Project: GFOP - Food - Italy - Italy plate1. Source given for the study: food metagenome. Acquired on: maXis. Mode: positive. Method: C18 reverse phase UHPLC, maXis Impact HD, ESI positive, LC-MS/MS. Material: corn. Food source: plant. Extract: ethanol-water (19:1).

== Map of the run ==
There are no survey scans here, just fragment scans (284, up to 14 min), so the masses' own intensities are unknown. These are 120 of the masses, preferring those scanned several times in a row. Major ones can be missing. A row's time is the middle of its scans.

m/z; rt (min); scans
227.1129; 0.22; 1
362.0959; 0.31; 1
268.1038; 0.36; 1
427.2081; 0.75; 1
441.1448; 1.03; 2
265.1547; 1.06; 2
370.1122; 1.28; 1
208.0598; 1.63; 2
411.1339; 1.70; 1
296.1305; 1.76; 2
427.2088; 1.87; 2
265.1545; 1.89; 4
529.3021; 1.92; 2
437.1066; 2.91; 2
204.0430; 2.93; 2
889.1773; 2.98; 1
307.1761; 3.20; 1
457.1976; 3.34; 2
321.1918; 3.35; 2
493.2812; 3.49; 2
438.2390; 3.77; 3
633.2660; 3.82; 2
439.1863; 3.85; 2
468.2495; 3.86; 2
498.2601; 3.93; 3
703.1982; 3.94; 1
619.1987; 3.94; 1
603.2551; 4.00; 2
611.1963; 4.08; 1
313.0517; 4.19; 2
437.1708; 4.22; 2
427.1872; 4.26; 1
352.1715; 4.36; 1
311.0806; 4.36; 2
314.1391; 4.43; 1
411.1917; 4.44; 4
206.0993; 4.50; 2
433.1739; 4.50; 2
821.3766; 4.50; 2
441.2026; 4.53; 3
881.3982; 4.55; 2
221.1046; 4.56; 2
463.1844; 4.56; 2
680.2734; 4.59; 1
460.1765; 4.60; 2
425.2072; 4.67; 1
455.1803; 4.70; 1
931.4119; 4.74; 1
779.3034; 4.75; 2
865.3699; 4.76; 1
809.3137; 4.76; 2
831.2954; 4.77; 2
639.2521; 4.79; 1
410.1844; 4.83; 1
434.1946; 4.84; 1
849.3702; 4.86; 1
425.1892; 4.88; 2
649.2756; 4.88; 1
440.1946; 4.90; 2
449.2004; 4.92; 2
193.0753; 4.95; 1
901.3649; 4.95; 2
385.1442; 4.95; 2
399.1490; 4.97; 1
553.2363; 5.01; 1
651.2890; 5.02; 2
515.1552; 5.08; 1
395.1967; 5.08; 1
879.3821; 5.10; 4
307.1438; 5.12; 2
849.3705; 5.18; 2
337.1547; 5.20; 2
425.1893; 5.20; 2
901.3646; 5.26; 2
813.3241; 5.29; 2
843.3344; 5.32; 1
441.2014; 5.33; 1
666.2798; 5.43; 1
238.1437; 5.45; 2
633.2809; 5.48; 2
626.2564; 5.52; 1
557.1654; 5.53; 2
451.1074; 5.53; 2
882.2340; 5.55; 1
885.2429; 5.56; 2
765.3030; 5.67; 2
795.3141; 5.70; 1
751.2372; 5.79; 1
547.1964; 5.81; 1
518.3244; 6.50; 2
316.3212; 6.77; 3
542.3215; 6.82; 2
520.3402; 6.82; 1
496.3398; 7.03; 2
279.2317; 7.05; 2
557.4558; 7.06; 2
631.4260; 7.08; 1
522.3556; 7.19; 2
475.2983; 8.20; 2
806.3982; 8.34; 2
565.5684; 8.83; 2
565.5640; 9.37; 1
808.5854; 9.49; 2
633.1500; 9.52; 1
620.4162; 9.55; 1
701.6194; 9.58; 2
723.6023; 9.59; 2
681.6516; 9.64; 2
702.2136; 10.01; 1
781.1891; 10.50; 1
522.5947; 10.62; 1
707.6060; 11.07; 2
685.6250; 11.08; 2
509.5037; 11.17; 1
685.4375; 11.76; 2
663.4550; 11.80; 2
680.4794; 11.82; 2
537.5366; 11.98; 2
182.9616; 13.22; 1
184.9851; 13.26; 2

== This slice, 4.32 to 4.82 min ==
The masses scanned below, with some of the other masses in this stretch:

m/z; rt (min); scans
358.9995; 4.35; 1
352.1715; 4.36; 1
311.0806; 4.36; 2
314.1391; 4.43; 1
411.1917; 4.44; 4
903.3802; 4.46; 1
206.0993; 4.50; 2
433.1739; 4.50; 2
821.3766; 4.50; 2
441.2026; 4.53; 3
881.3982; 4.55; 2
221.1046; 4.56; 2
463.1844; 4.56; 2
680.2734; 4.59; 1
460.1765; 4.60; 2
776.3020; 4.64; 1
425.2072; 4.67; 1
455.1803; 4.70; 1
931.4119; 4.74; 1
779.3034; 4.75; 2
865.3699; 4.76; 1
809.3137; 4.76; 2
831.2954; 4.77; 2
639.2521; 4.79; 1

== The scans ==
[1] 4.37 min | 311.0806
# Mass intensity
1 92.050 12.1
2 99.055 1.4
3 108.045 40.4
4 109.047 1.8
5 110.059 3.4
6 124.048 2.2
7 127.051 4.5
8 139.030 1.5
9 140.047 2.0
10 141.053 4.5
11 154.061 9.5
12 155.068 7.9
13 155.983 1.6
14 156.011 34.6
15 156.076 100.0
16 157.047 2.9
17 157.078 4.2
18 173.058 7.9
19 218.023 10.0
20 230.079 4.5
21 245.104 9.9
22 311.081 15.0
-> Likely Sulfadimethoxine, COc1cc(NS(=O)(=O)c2ccc(N)cc2)nc(OC)n1 (C12H14N4O4S, [M+H]+).
Peaks: m/z 92.050 C6H6N+ from *c1ccc(N)cc1; m/z 108.045 C6H6NO+; m/z 127.051 C5H7N2O2+; m/z 154.061 C6H8N3O2+ from *Nc1cc(OC)nc(OC)n1; m/z 156.011 C6H6NO2S+ from *S(=O)(=O)c1ccc(N)cc1; m/z 156.076 C6H10N3O2+ from *Nc1cc(OC)nc(OC)n1; m/z 218.023 C6H8N3O4S+ from *S(=O)(=O)Nc1cc(OC)nc(OC)n1; m/z 311.081 C12H15N4O4S+ (precursor)
Structure candidates for C12H14N4O4S [M+H]+, most likely first: Sulfadimethoxine, COc1cc(NS(=O)(=O)c2ccc(N)cc2)nc(OC)n1 (0.79); sulphamoprine, COc1cc(OC)nc(NS(=O)(=O)c2ccc(N)cc2)n1 (0.09); Sulfadoxine, COc1ncnc(NS(=O)(=O)c2ccc(N)cc2)c1OC (0.05); not listed (0.07)

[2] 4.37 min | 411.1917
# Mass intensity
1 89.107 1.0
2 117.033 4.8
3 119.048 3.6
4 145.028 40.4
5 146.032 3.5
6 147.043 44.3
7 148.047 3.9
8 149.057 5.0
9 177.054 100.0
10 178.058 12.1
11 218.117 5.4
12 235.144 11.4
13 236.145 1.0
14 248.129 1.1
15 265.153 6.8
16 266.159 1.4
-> Likely COc1cc(C=CC(=O)NCCCCNC(=O)C=Cc2ccc(O)cc2)ccc1O (C23H26N2O5, [M+H]+).
Peaks: m/z 117.033 C8H5O+; m/z 145.028 C9H5O2+; m/z 147.043 C9H7O2+ coumaroyl acylium; m/z 218.117 C13H16NO2+ from *CCCCNC(=O)C=Cc1ccc(O)cc1; m/z 235.144 C13H19N2O2+ from *NCCCCNC(=O)C=Cc1ccc(O)cc1
Structure candidates for C23H26N2O5 [M+H]+, most likely first: COc1cc(C=CC(=O)NCCCCNC(=O)C=Cc2ccc(O)cc2)ccc1O (0.73); Coumaroyl feruloylputrescine, COc1cc(C=CC(=O)N(CCCCN)C(=O)C=Cc2ccc(O)cc2)ccc1O (0.04); not listed (0.23)

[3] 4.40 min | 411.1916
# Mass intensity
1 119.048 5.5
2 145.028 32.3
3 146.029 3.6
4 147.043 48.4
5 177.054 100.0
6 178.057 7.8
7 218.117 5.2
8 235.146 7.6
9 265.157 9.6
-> Likely COc1cc(C=CC(=O)NCCCCNC(=O)C=Cc2ccc(O)cc2)ccc1O (C23H26N2O5, [M+H]+).
Peaks: m/z 145.028 C9H5O2+; m/z 147.043 C9H7O2+ coumaroyl acylium; m/z 218.117 C13H16NO2+ from *CCCCNC(=O)C=Cc1ccc(O)cc1; m/z 265.157 C19H21O+
Structure candidates for C23H26N2O5 [M+H]+, most likely first: COc1cc(C=CC(=O)NCCCCNC(=O)C=Cc2ccc(O)cc2)ccc1O (0.72); Coumaroyl feruloylputrescine, COc1cc(C=CC(=O)N(CCCCN)C(=O)C=Cc2ccc(O)cc2)ccc1O (0.04); not listed (0.24)

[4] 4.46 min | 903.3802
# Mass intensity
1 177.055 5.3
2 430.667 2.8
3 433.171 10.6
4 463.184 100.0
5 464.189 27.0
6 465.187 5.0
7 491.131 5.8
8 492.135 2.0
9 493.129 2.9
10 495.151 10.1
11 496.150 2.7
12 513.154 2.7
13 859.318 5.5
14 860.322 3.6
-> Likely Diferuloyl putrescine, COc1cc(C=CC(=O)NCCCCNC(=O)C=Cc2ccc(O)c(OC)c2)ccc1O (C24H28N2O6, [2M+Na]+). This ion alone may not settle the call.
Peaks: m/z 859.318 C45H48N4NaO12+ (loss of C3H8)

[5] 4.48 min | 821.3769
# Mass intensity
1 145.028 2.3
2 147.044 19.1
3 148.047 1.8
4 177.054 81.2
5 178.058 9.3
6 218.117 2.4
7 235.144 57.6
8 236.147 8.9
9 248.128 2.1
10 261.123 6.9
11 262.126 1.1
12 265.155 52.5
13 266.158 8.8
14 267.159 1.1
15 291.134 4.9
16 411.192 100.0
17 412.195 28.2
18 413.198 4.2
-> Comes out with scan 2, and the two masses fit one molecule, C23H26N2O5, as [M+H]+ there and [2M+H]+ here. That would make the ion C46H53N4O10+.
Peaks: m/z 147.044 C9H7O2+; m/z 235.144 C13H19N2O2+; m/z 261.123 C14H17N2O3+; m/z 265.155 C14H21N2O3+; m/z 291.134 C15H19N2O4+; m/z 411.192 C23H27N2O5+

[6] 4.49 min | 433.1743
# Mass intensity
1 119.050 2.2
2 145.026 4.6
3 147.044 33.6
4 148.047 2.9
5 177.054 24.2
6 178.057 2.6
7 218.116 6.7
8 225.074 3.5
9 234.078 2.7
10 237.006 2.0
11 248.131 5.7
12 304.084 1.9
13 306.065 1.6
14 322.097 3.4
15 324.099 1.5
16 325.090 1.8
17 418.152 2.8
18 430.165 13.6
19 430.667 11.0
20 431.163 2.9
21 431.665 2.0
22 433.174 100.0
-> Comes out with scan 2, and together they fit one molecule, C23H26N2O5, as [M+H]+ there and [M+Na]+ here. Tentatively COc1cc(C=CC(=O)NCCCCNC(=O)C=Cc2ccc(O)cc2)ccc1O (C23H26N2O5, [M+Na]+). Class: Cinnamic acids and derivatives. This ion alone may not settle the call.
Peaks: m/z 145.026 C7H6NaO2+; m/z 147.044 C9H7O2+; m/z 218.116 C13H16NO2+; m/z 248.131 C17H16N2+•; m/z 433.174 C23H26N2NaO5+ (precursor)

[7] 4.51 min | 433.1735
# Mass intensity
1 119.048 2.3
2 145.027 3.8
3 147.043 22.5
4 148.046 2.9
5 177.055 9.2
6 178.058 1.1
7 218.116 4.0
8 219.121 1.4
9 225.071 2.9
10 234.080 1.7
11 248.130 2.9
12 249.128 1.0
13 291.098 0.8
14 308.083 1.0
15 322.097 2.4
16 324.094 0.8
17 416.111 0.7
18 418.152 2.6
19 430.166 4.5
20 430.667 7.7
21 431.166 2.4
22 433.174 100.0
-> Elutes with scan 2, and the two masses fit one molecule, C23H26N2O5, as [M+H]+ there and [M+Na]+ here. Tentatively COc1cc(C=CC(=O)NCCCCNC(=O)C=Cc2ccc(O)cc2)ccc1O (C23H26N2O5, [M+Na]+). This ion alone may not settle the call.
Peaks: m/z 119.048 C8H7O+; m/z 145.027 C7H6NaO2+; m/z 147.043 C9H7O2+; m/z 248.130 C17H16N2+•; m/z 433.174 C23H26N2NaO5+ (precursor)

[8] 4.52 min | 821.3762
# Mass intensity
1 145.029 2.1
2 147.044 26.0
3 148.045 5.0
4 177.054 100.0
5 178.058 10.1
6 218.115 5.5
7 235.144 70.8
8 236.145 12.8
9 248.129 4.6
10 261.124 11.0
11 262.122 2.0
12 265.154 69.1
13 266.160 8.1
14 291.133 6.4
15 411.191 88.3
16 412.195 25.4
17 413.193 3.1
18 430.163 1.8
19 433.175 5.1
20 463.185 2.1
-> Appears at about the same time as scan 2, and together they fit one molecule, C23H26N2O5, as [M+H]+ there and [2M+H]+ here. The ion is then C46H53N4O10+.
Peaks: m/z 147.044 C9H7O2+; m/z 235.144 C13H19N2O2+; m/z 261.124 C14H17N2O3+; m/z 265.154 C14H21N2O3+; m/z 291.133 C15H19N2O4+; m/z 411.191 C23H27N2O5+; m/z 433.175 C25H25N2O5+

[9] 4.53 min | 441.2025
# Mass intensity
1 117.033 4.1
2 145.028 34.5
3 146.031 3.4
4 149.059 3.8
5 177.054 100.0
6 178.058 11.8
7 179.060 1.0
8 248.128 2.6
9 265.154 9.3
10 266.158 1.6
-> Appears at about the same time as scan 4, and the two masses fit one molecule, C24H28N2O6, as [2M+Na]+ there and [M+H]+ here. [M+H]+ of Diferuloyl putrescine (C24H28N2O6); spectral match. COc1cc(C=CC(=O)NCCCCNC(=O)C=Cc2ccc(O)c(OC)c2)ccc1O.
Peaks: m/z 117.033 C8H5O+; m/z 145.028 C9H5O2+; m/z 149.059 C9H9O2+ from *C=Cc1ccc(O)c(OC)c1; m/z 248.128 C14H18NO3+ from *CCCCNC(=O)C=Cc1ccc(O)c(OC)c1; m/z 265.154 C14H21N2O3+ from *NCCCCNC(=O)C=Cc1ccc(O)c(OC)c1

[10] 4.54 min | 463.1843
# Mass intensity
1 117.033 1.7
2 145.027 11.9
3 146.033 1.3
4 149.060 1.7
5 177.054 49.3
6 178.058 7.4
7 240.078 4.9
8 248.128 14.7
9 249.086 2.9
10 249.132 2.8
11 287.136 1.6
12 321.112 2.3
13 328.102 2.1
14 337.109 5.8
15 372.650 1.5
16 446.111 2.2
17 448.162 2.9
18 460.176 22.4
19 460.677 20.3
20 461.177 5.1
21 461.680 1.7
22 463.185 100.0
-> Likely Diferuloyl putrescine, COc1cc(C=CC(=O)NCCCCNC(=O)C=Cc2ccc(O)c(OC)c2)ccc1O (C24H28N2O6, [M+Na]+). Class: Cinnamic acids and derivatives.
Peaks: m/z 145.027 C9H5O2+; m/z 240.078 C16H11NNa+; m/z 248.128 C14H18NO3+ from *CCCCNC(=O)C=Cc1ccc(O)c(OC)c1; m/z 249.086 C12H13N2O4+; m/z 321.112 C20H17O4+; m/z 337.109 C23H15NO2+•; m/z 463.185 C24H28N2NaO6+ (precursor)
Structure candidates for C24H28N2O6 [M+Na]+, most likely first: Diferuloyl putrescine, COc1cc(C=CC(=O)NCCCCNC(=O)C=Cc2ccc(O)c(OC)c2)ccc1O (0.70); COc1ccc(C=CC(=O)NCCCCNC(=O)C=Cc2ccc(OC)c(O)c2)cc1O (0.07); not listed (0.23)

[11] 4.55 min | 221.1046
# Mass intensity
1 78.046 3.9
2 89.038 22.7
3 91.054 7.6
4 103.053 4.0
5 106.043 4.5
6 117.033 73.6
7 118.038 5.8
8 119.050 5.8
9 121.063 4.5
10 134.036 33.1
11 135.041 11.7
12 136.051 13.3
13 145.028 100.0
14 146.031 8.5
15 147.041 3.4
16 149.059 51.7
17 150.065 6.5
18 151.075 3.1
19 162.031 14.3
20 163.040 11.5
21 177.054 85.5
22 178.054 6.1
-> Probably not a sample metabolite as such: calcium adduct ion, CaC6H19N3O3+.

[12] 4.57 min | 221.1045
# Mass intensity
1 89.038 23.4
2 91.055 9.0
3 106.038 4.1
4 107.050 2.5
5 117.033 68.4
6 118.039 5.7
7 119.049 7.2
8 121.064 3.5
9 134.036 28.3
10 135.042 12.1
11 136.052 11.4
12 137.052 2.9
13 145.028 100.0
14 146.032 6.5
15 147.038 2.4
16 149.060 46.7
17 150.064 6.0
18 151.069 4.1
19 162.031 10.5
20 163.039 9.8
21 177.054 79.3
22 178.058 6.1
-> Probably not a sample metabolite as such: calcium adduct ion, CaC6H19N3O3+.

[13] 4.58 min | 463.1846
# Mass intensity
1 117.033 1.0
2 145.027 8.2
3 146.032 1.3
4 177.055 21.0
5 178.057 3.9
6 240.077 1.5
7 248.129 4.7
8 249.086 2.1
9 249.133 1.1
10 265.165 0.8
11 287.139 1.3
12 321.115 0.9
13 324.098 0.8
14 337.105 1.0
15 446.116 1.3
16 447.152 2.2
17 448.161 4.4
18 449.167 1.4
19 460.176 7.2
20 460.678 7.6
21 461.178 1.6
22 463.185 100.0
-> Tentatively Diferuloyl putrescine, COc1cc(C=CC(=O)NCCCCNC(=O)C=Cc2ccc(O)c(OC)c2)ccc1O (C24H28N2O6, [M+Na]+).

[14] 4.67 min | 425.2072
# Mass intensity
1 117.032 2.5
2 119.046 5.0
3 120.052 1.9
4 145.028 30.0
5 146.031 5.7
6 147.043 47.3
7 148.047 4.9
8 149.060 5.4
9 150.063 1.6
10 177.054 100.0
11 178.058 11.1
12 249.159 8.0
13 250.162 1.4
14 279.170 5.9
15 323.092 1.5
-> C24H29N2O5+; most likely C24H28N2O5 as [M+H]+. No structure assigned.
Peaks: m/z 119.046 C3H7N2O3+; m/z 145.028 C9H5O2+; m/z 147.043 C9H7O2+; m/z 149.060 C9H9O2+; m/z 249.159 C14H21N2O2+; m/z 279.170 C15H23N2O3+
Structure candidates for C24H28N2O5 [M+H]+, most likely first: COc1cc(C=CC(=O)NCCCCCNC(=O)C=Cc2ccc(O)cc2)ccc1O (in silico) (0.22); not listed (0.78)

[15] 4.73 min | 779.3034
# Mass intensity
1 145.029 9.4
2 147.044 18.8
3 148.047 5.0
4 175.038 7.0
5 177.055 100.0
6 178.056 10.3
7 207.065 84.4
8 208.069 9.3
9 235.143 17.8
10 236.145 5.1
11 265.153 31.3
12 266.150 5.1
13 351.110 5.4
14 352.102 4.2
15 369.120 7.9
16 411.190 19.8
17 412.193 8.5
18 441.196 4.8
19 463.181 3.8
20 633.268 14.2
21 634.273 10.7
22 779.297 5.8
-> C40H47N2O14+; most likely C40H46N2O14 as [M+H]+. No structure assigned. A better scan would help confirm this.
Peaks: m/z 145.029 C9H5O2+; m/z 147.044 C9H7O2+; m/z 175.038 C10H7O3+; m/z 207.065 C11H11O4+; m/z 235.143 C13H19N2O2+; m/z 265.153 C14H21N2O3+; m/z 352.102 C16H18NO8+; m/z 411.190 C23H27N2O5+; m/z 441.196 C18H33O12+; m/z 633.268 C36H41O10+; m/z 634.273 C31H42N2O12+•; m/z 779.297 C40H47N2O14+ (precursor)

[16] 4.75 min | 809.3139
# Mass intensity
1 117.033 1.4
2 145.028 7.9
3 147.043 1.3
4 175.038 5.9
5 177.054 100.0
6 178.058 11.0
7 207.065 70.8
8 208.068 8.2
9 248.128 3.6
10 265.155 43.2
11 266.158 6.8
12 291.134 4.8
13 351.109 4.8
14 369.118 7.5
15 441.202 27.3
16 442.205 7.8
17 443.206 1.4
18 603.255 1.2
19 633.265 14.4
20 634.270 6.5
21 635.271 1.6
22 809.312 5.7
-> Ion formula probably C41H49N2O15+.
Peaks: m/z 145.028 C9H5O2+; m/z 175.038 C10H7O3+; m/z 207.065 C11H11O4+; m/z 265.155 C14H21N2O3+; m/z 291.134 C15H19N2O4+; m/z 369.118 C17H21O9+; m/z 441.202 C24H29N2O6+; m/z 809.312 C41H49N2O15+ (precursor)

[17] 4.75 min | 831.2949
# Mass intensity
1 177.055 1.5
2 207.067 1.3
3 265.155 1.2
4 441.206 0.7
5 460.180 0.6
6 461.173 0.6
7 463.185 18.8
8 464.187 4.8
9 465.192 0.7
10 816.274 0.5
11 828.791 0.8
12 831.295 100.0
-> Ion formula probably C41H48N2NaO15+. This ion alone may not settle the call.

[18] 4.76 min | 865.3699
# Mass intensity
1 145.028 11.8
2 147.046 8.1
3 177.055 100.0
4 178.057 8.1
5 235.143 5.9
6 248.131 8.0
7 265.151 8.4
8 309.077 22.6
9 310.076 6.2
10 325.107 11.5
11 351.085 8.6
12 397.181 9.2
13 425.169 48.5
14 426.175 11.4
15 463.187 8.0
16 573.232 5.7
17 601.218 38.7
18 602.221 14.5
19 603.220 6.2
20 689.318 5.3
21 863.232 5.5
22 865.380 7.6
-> C47H53N4O12+; most likely C47H52N4O12 as [M+H]+. No structure assigned.
Peaks: m/z 145.028 C9H5O2+; m/z 310.076 C10H16NO10+; m/z 351.085 C20H15O6+; m/z 397.181 C15H29N2O10+; m/z 425.169 C23H25N2O6+; m/z 601.218 C33H33N2O9+

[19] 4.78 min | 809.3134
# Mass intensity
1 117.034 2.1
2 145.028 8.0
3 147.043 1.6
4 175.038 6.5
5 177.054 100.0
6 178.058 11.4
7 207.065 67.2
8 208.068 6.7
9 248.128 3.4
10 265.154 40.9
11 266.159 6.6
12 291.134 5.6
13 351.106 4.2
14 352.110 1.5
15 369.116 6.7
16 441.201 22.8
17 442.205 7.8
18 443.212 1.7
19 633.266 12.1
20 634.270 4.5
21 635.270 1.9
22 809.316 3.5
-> Ion formula probably C41H49N2O15+.
Peaks: m/z 145.028 C9H5O2+; m/z 175.038 C10H7O3+; m/z 207.065 C11H11O4+; m/z 265.154 C14H21N2O3+; m/z 291.134 C15H19N2O4+; m/z 351.106 C17H19O8+; m/z 369.116 C17H21O9+; m/z 441.201 C24H29N2O6+; m/z 809.316 C41H49N2O15+ (precursor)

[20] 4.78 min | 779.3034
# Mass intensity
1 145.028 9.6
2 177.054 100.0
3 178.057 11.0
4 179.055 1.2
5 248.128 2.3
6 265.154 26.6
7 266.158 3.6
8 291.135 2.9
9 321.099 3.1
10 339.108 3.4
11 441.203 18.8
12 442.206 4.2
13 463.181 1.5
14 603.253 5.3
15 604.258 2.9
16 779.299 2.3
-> C40H47N2O14+; most likely C40H46N2O14 as [M+H]+. No structure assigned. Class: Cinnamic acids and derivatives.
Peaks: m/z 145.028 C9H5O2+; m/z 265.154 C14H21N2O3+; m/z 441.203 C24H29N2O6+; m/z 603.253 C30H39N2O11+; m/z 779.299 C40H47N2O14+ (precursor)

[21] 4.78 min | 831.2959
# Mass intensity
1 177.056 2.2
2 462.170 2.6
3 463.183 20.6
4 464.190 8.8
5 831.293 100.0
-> Ion formula probably C41H48N2NaO15+. This ion alone may not settle the call.
Peaks: m/z 462.170 C30H24NO4+; m/z 463.183 C24H28N2NaO6+; m/z 831.293 C41H48N2NaO15+ (precursor)

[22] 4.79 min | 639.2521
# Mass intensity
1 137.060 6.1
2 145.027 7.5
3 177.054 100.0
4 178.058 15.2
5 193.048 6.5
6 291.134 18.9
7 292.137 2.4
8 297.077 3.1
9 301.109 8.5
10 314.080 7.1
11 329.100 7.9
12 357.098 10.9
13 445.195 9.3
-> By mass alone: 137.060 C8H9O2+. Ranked ion formulas (unconfirmed): C31H40N2NaO11+, score 0.35. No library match.

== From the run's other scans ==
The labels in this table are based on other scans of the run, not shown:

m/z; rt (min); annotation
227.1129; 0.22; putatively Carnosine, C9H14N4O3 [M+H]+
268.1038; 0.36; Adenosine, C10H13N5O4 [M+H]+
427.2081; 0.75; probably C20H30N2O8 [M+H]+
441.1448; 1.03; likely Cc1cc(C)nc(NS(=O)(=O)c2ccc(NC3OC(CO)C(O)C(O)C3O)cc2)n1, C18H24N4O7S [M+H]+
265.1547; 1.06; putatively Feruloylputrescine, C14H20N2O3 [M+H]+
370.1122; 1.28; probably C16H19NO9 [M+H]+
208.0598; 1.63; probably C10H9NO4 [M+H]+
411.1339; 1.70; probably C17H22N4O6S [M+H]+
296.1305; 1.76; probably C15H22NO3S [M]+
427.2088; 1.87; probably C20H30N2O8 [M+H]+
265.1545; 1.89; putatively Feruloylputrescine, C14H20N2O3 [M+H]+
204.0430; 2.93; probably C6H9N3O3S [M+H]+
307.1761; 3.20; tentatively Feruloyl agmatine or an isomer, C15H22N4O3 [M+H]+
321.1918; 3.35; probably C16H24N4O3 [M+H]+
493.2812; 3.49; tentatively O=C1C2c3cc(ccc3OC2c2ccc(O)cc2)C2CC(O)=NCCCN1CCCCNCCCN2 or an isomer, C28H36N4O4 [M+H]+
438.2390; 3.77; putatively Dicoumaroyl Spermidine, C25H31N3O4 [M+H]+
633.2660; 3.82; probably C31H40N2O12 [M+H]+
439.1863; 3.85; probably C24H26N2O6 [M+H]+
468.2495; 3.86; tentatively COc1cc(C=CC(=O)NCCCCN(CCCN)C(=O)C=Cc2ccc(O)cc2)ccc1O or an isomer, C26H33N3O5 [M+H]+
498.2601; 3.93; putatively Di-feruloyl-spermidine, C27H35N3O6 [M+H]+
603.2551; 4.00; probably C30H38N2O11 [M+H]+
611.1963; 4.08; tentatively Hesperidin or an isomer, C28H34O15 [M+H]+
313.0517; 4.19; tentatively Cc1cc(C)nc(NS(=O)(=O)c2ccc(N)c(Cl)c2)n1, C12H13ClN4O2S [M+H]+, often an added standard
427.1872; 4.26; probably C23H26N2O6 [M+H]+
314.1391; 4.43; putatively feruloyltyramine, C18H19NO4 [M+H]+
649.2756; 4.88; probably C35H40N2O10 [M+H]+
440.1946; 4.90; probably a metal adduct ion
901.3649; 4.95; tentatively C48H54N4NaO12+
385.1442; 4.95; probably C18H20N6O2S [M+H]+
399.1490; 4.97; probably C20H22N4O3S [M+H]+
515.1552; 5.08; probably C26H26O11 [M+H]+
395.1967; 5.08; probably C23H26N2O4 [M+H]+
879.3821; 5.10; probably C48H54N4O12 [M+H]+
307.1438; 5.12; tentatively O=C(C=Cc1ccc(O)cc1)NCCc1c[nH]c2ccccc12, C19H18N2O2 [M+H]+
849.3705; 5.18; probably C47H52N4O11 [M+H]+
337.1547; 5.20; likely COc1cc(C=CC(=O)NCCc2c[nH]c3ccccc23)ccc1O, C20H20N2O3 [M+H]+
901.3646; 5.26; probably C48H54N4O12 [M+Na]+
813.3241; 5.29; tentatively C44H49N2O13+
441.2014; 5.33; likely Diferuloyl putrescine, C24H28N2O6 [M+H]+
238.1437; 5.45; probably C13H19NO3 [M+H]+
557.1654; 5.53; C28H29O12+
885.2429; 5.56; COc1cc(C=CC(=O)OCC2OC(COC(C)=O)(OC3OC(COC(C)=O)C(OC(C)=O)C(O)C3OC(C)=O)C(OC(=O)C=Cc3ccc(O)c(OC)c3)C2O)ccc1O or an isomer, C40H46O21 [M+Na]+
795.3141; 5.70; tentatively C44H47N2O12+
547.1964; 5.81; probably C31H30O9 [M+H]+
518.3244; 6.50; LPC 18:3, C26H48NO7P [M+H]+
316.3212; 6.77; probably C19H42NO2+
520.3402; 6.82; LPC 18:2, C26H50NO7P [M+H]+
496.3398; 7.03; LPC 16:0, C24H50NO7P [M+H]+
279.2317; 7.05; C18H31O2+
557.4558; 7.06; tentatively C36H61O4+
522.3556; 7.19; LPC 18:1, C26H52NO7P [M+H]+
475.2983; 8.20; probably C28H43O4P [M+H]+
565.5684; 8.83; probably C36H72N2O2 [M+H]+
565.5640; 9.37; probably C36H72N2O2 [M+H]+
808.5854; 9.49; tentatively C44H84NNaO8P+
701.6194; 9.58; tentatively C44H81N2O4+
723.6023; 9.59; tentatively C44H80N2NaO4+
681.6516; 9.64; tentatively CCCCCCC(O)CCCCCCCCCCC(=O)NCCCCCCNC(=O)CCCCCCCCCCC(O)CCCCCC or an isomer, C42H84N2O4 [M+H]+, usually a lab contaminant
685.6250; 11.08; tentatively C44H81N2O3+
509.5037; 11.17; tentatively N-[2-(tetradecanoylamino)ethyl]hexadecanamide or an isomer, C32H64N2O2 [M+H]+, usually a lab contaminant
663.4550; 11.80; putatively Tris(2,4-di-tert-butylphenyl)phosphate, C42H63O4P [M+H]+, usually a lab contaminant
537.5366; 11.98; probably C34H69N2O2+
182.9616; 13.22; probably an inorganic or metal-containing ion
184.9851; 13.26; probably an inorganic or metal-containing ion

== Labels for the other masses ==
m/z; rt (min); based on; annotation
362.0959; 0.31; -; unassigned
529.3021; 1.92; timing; probably [2M+H]+ of the molecule that gives 265.1545 (putatively Feruloylputrescine)
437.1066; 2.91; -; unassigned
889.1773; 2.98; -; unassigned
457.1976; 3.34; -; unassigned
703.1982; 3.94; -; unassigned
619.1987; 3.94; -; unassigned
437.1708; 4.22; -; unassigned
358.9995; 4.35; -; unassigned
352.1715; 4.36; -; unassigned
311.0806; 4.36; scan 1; likely Sulfadimethoxine, C12H14N4O4S [M+H]+, often an added standard
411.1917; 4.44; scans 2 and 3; likely COc1cc(C=CC(=O)NCCCCNC(=O)C=Cc2ccc(O)cc2)ccc1O, C23H26N2O5 [M+H]+
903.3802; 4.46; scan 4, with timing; probably [2M+Na]+ of the molecule that gives 441.2026 (putatively Diferuloyl putrescine)
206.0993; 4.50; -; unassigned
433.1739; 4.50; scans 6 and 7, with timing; probably [M+Na]+ of the molecule that gives 411.1917 (C23H26N2O5)
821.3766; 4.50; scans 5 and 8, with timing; probably [2M+H]+ of the molecule that gives 411.1917 (C23H26N2O5)
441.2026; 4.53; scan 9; putatively Diferuloyl putrescine, C24H28N2O6 [M+H]+
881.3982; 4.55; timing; probably [2M+H]+ of the molecule that gives 441.2026 (putatively Diferuloyl putrescine)
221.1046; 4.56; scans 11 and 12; probably a calcium adduct ion
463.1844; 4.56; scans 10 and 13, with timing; probably [M+Na]+ of the molecule that gives 441.2026 (putatively Diferuloyl putrescine)
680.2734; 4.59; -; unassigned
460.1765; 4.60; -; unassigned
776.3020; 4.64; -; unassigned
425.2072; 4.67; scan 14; probably C24H28N2O5 [M+H]+
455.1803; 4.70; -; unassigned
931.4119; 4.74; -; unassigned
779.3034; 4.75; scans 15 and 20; probably C40H46N2O14 [M+H]+
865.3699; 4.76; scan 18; probably C47H52N4O12 [M+H]+
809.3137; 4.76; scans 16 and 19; tentatively C41H49N2O15+
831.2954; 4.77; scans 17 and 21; tentatively C41H48N2NaO15+
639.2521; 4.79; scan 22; unassigned
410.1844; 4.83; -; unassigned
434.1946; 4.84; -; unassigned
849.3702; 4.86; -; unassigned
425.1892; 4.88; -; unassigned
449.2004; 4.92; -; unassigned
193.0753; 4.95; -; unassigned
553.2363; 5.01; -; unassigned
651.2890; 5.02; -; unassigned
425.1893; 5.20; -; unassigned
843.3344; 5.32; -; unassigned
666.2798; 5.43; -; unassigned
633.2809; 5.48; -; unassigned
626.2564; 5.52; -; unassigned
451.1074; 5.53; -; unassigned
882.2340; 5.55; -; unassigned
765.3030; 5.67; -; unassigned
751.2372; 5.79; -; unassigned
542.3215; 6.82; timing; probably [M+Na]+ of the molecule that gives 520.3402 (LPC 18:2)
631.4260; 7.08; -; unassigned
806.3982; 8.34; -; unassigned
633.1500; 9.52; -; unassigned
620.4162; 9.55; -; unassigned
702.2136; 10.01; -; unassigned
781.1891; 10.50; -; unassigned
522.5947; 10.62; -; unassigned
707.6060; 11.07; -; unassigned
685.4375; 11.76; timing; probably [M+Na]+ of the molecule that gives 663.4550 (putatively Tris(2,4-di-tert-butylphenyl)phosphate), usually a lab contaminant
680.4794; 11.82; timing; probably [M+NH4]+ of the molecule that gives 663.4550 (putatively Tris(2,4-di-tert-butylphenyl)phosphate), usually a lab contaminant

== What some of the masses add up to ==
- At 1.89 min, 2 masses probably come from one molecule, putatively Feruloylputrescine (C14H20N2O3): 265.1545 [M+H]+ and 529.3021 [2M+H]+.
- At 4.44 min, 3 masses probably come from one molecule, likely COc1cc(C=CC(=O)NCCCCNC(=O)C=Cc2ccc(O)cc2)ccc1O (C23H26N2O5): 411.1917 [M+H]+, 433.1739 [M+Na]+ and 821.3766 [2M+H]+.
- At 4.53 min, 4 masses probably come from one molecule, putatively Diferuloyl putrescine (C24H28N2O6): 441.2026 [M+H]+, 463.1844 [M+Na]+, 881.3982 [2M+H]+ and 903.3802 [2M+Na]+.
- At 6.82 min, 2 masses probably come from one molecule, LPC 18:2 (C26H50NO7P): 520.3402 [M+H]+ and 542.3215 [M+Na]+.
- At 11.80 min, 3 masses probably come from one molecule, putatively Tris(2,4-di-tert-butylphenyl)phosphate (C42H63O4P), usually a lab contaminant: 663.4550 [M+H]+, 685.4375 [M+Na]+ and 680.4794 [M+NH4]+.